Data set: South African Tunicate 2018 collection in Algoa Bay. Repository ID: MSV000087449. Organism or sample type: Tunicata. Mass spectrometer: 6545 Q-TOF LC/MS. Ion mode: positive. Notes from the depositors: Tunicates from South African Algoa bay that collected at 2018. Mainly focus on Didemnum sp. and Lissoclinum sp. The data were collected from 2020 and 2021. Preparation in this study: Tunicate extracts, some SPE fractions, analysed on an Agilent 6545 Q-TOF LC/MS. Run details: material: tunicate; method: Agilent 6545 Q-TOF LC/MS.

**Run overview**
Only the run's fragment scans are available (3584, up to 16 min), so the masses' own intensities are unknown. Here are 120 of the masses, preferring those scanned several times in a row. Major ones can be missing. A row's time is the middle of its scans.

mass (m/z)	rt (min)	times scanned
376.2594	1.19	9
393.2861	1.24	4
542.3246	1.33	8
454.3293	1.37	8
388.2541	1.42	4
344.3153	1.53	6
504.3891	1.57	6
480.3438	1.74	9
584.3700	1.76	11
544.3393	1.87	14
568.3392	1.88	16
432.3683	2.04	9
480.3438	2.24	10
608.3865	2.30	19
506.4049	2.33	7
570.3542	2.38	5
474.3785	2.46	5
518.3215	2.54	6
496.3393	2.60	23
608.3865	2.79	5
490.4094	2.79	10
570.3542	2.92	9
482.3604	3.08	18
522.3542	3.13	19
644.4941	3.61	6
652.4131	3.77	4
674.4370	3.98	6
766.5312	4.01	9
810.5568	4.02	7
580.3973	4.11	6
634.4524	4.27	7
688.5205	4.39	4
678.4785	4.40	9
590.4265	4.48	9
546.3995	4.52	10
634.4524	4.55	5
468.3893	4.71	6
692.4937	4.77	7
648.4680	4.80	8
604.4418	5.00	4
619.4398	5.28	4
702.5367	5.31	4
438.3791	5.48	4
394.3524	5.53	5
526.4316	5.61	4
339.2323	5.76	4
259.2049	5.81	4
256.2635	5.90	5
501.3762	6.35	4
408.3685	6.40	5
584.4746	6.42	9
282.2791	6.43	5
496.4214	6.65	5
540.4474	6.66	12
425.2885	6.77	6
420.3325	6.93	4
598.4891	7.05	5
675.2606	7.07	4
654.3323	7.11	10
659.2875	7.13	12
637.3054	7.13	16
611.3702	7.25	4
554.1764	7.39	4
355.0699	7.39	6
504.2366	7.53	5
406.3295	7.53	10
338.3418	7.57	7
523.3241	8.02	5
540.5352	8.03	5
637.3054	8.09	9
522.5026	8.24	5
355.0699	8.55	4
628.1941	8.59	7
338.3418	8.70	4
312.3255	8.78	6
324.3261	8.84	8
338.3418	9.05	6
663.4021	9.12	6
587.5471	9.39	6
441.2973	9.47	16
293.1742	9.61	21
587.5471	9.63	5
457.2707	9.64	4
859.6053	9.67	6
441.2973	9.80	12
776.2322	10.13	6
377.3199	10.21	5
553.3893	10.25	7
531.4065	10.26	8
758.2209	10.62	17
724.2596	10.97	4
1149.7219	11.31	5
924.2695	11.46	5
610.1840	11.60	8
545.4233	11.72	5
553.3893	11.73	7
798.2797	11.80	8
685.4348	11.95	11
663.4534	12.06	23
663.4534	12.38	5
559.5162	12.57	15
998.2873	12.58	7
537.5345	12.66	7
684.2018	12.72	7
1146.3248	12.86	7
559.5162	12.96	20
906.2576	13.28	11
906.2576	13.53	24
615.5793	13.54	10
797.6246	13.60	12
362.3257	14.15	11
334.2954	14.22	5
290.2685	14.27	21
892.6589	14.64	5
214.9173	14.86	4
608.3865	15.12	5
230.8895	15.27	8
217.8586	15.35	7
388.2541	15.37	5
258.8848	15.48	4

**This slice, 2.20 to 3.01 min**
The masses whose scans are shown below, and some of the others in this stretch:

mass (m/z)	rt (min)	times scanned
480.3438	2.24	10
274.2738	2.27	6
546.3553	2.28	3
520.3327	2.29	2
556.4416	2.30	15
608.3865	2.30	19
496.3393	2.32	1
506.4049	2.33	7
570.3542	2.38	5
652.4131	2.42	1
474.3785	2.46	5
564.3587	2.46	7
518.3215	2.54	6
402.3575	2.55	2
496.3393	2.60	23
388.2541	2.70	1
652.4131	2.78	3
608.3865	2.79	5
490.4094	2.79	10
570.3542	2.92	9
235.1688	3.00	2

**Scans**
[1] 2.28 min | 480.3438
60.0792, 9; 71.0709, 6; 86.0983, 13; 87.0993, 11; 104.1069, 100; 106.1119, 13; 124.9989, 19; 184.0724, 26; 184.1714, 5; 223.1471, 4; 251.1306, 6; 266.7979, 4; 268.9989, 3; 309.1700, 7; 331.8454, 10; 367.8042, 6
A weak lead: LPC O-16:1, C24H50NO6P, [M+H]+. A better scan would help confirm this. (p = 0.69).
Fragment ions:
  104.1069 = C5H14NO+
  124.9989 = C2H6O4P+
  184.0724 = C5H15NO4P+
  223.1471 = C17H19+

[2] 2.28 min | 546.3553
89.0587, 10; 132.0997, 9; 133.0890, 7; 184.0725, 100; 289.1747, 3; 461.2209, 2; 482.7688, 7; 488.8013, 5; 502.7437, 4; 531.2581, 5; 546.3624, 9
The ion is C28H53NO7P+. (p = 0.94). Class: Glycerophospholipids. A better scan would help confirm this.
Fragment ions:
  184.0725 = C5H15NO4P+

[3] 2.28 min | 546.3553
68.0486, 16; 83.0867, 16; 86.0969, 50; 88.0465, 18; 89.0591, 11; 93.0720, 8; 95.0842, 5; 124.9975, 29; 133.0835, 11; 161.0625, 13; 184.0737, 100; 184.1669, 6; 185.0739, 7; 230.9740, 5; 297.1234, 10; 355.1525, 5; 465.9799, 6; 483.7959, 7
C28H53NO7P+; most likely C28H52NO7P as [M+H]+. No structure assigned. (p = 0.82). Class: Glycerophospholipids.
Fragment ions:
  68.0486 = C4H6N+
  86.0969 = C5H12N+
  184.0737 = C5H15NO4P+
  297.1234 = C15H22O4P+

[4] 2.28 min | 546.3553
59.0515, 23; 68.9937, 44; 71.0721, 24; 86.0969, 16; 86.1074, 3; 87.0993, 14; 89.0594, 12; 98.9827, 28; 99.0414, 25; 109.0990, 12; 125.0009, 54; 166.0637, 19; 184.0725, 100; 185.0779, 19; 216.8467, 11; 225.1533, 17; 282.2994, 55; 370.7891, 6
The ion is C28H53NO7P+.

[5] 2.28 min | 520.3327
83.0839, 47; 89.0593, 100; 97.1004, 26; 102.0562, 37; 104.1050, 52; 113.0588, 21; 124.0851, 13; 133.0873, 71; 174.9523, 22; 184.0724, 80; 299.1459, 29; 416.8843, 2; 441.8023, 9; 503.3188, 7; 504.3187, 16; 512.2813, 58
Low-mass fragments fit 97.1004 C7H13+, 89.0593 C4H9O2+. Possible markers: 89.0593 (polyethylene glycol unit). Formula: undetermined. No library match.

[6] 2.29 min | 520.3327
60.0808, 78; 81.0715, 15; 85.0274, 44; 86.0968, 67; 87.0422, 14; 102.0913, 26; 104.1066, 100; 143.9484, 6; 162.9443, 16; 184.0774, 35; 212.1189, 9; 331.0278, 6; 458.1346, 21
The ion is C22H50NO12+. A better scan would help confirm this. (p = 0.96).
Fragment ions:
  85.0274 = C4H5O2+

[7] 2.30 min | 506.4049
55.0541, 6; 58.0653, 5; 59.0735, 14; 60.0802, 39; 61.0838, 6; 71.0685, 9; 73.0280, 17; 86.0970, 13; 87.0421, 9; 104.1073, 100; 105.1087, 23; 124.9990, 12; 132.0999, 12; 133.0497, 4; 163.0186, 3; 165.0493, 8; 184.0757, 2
Formula candidates: C27H56NO7+ 0.52. If C27H56NO7+: assigned ions: 73.0280 C3H5O2+, 55.0541 C4H7+. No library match.

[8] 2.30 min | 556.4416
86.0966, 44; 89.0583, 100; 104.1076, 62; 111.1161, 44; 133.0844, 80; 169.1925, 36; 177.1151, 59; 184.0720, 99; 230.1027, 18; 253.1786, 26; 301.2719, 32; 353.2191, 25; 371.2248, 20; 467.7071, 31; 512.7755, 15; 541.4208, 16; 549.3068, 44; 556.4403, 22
Low-mass fragments fit 111.1161 C8H15+, 104.1076 C5H14NO+, 86.0966 C5H12N+. Possible markers: 104.1076 (choline). Formula: undetermined. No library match.

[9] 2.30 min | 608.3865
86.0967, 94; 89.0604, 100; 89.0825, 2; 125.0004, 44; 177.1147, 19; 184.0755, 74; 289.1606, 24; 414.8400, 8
Low-mass fragments fit 89.0604 C4H9O2+, 86.0967 C5H12N+. Possible markers: 89.0604 (polyethylene glycol unit). Formula: undetermined. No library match.

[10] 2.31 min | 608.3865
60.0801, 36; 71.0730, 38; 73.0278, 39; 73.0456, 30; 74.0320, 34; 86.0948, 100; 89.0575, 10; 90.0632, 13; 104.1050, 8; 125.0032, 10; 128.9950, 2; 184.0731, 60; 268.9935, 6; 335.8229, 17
Low-mass fragments fit 73.0278 C3H5O2+, 60.0801 C3H10N+. Formula: undetermined. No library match.

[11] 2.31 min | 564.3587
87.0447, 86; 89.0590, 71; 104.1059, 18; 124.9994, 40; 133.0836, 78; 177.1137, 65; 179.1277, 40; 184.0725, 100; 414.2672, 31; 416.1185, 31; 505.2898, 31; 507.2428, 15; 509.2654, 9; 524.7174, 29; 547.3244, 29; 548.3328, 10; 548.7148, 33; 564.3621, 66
Low-mass fragments fit 89.0590 C4H9O2+, 87.0447 C4H7O2+. Possible markers: 89.0590 (polyethylene glycol unit). Formula: undetermined. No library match.

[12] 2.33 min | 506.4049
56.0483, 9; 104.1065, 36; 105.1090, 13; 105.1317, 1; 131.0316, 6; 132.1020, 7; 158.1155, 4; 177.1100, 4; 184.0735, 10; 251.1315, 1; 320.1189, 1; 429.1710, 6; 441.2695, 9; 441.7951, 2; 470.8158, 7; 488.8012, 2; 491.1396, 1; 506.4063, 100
Low-mass fragments fit 132.1020 C6H14NO2+, 104.1065 C5H14NO+. Possible markers: 104.1065 (choline). Formula: undetermined. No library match.

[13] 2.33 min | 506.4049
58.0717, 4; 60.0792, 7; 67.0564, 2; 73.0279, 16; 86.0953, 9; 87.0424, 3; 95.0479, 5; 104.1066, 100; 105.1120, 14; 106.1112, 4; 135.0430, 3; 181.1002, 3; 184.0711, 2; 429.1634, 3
Low-mass fragments fit 104.1066 C5H14NO+, 73.0279 C3H5O2+. Possible markers: 104.1066 (choline). Formula: undetermined. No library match.

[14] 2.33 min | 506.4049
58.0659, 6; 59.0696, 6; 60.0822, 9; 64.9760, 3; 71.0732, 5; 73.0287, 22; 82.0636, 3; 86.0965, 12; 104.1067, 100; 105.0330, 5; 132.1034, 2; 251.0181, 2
Formula candidates: C27H56NO7+ 0.87. If C27H56NO7+: fragments: 105.0330 C7H5O+, 73.0287 C3H5O2+. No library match.

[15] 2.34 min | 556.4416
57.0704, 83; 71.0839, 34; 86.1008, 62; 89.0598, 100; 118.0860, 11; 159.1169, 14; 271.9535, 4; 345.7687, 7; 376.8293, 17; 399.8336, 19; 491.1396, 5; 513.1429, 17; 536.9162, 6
Tentatively Octaethylene glycol monododecyl ether, CCCCCCCCCCCCOCCOCCOCCOCCOCCOCCOCCOCCO or a related isomer (C28H58O9, [M+NH4]+). A better scan would help confirm this. (p = 0.69).
Fragment ions:
  57.0704 = C4H9+
  89.0598 = C4H9O2+
  159.1169 = C12H15+

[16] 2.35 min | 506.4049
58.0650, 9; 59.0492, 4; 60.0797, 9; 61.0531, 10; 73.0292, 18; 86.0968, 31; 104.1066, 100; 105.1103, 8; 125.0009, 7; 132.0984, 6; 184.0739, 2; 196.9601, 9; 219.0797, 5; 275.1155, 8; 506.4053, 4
Formula candidates: C27H56NO7+ 0.59. If C27H56NO7+: fragments: 73.0292 C3H5O2+, 59.0492 C3H7O+. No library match.

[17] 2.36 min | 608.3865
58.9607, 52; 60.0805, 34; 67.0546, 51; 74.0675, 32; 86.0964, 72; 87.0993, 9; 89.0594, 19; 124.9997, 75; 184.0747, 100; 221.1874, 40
Low-mass fragments fit 89.0594 C4H9O2+, 86.0964 C5H12N+, 67.0546 C5H7+, 60.0805 C3H10N+. Possible markers: 89.0594 (polyethylene glycol unit). Formula: undetermined. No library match.

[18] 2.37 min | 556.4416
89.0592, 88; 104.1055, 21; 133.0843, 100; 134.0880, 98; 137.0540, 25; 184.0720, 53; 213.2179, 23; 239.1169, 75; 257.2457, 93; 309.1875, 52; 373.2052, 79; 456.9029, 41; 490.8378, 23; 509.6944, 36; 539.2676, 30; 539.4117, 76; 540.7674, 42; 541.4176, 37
Low-mass fragments fit 89.0592 C4H9O2+. Possible markers: 89.0592 (polyethylene glycol unit). Formula: undetermined. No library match.

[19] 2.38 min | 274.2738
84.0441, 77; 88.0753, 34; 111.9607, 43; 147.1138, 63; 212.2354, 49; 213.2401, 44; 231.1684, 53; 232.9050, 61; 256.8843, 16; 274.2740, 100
Ion formula probably C16H36NO2+.

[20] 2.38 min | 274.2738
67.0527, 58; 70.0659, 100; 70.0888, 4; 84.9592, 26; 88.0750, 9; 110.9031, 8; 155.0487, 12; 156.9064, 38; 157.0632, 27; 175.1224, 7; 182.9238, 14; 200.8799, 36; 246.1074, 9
Ion formula probably C16H36NO2+. Some main peaks are unassigned, so the spectrum may be mixed.

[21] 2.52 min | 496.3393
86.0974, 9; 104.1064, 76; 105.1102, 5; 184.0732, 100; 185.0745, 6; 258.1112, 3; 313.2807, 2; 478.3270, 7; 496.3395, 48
[M+H]+ of LPC 16:0, C24H50NO7P (rule-based lipid annotation).
Fragment ions:
  86.0974 = C5H12N+
  104.1064 = C5H14NO+
  184.0732 = C5H15NO4P+
  478.3270 = C24H49NO6P+
  496.3395 = C24H51NO7P+ (precursor)

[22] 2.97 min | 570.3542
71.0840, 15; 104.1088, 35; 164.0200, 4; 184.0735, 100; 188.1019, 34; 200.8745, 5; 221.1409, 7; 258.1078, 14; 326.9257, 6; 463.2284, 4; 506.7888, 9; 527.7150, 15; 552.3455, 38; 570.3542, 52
The ion is C30H53NO7P+. (p = 0.97). Class: Glycerophospholipids. A better scan would help confirm this.
Fragment ions:
  184.0735 = C5H15NO4P+
  552.3455 = C30H51NO6P+
  570.3542 = C30H53NO7P+ (precursor)

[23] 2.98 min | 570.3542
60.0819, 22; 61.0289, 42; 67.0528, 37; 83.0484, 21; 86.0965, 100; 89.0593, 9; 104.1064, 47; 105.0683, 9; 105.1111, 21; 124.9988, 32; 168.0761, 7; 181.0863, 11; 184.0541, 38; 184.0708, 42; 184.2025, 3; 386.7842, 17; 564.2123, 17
Likely the lipid LPC 22:5 (C30H52NO7P, [M+H]+). (p = 0.74).
Fragment ions:
  61.0289 = C2H5O2+
  83.0484 = C5H7O+
  86.0965 = C5H12N+
  104.1064 = C5H14NO+
  124.9988 = C2H6O4P+
  181.0863 = C10H13O3+

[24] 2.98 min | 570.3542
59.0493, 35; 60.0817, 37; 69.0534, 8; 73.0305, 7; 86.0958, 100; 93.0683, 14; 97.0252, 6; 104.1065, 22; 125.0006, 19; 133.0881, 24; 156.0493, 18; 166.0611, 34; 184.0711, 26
Likely the lipid LPC 22:5 (C30H52NO7P, [M+H]+). (p = 0.74).
Fragment ions:
  59.0493 = C3H7O+
  60.0817 = C3H10N+
  86.0958 = C5H12N+
  104.1065 = C5H14NO+
  125.0006 = C2H6O4P+

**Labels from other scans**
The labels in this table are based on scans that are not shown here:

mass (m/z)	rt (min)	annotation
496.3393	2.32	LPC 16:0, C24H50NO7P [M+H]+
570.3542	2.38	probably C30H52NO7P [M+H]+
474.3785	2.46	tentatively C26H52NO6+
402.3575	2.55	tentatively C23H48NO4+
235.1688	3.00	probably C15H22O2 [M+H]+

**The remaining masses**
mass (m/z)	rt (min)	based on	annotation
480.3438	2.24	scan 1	tentatively LPC O-16:1, C24H50NO6P [M+H]+
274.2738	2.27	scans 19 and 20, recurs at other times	tentatively C16H36NO2+ (perhaps background, or a peak's tail)
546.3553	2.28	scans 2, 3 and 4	probably C28H52NO7P [M+H]+
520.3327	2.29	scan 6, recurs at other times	probably C22H50NO12+ (perhaps background, or a peak's tail)
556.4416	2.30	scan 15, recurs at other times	tentatively Octaethylene glycol monododecyl ether or an isomer, C28H58O9 [M+NH4]+, usually a lab contaminant (perhaps background, or a peak's tail)
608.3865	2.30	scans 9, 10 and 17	no label
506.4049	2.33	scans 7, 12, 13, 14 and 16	no label
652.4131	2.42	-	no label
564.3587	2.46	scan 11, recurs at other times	no label (perhaps background, or a peak's tail)
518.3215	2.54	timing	probably [M+Na]+ of the molecule that gives 496.3393 (LPC 16:0)
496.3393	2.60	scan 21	LPC 16:0, C24H50NO7P [M+H]+
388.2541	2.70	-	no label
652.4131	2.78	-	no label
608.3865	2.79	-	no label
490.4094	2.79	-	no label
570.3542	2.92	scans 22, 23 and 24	likely LPC 22:5, C30H52NO7P [M+H]+

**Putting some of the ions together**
- At 2.60 min, 2 masses probably come from one molecule, LPC 16:0 (C24H50NO7P): 496.3393 [M+H]+ and 518.3215 [M+Na]+.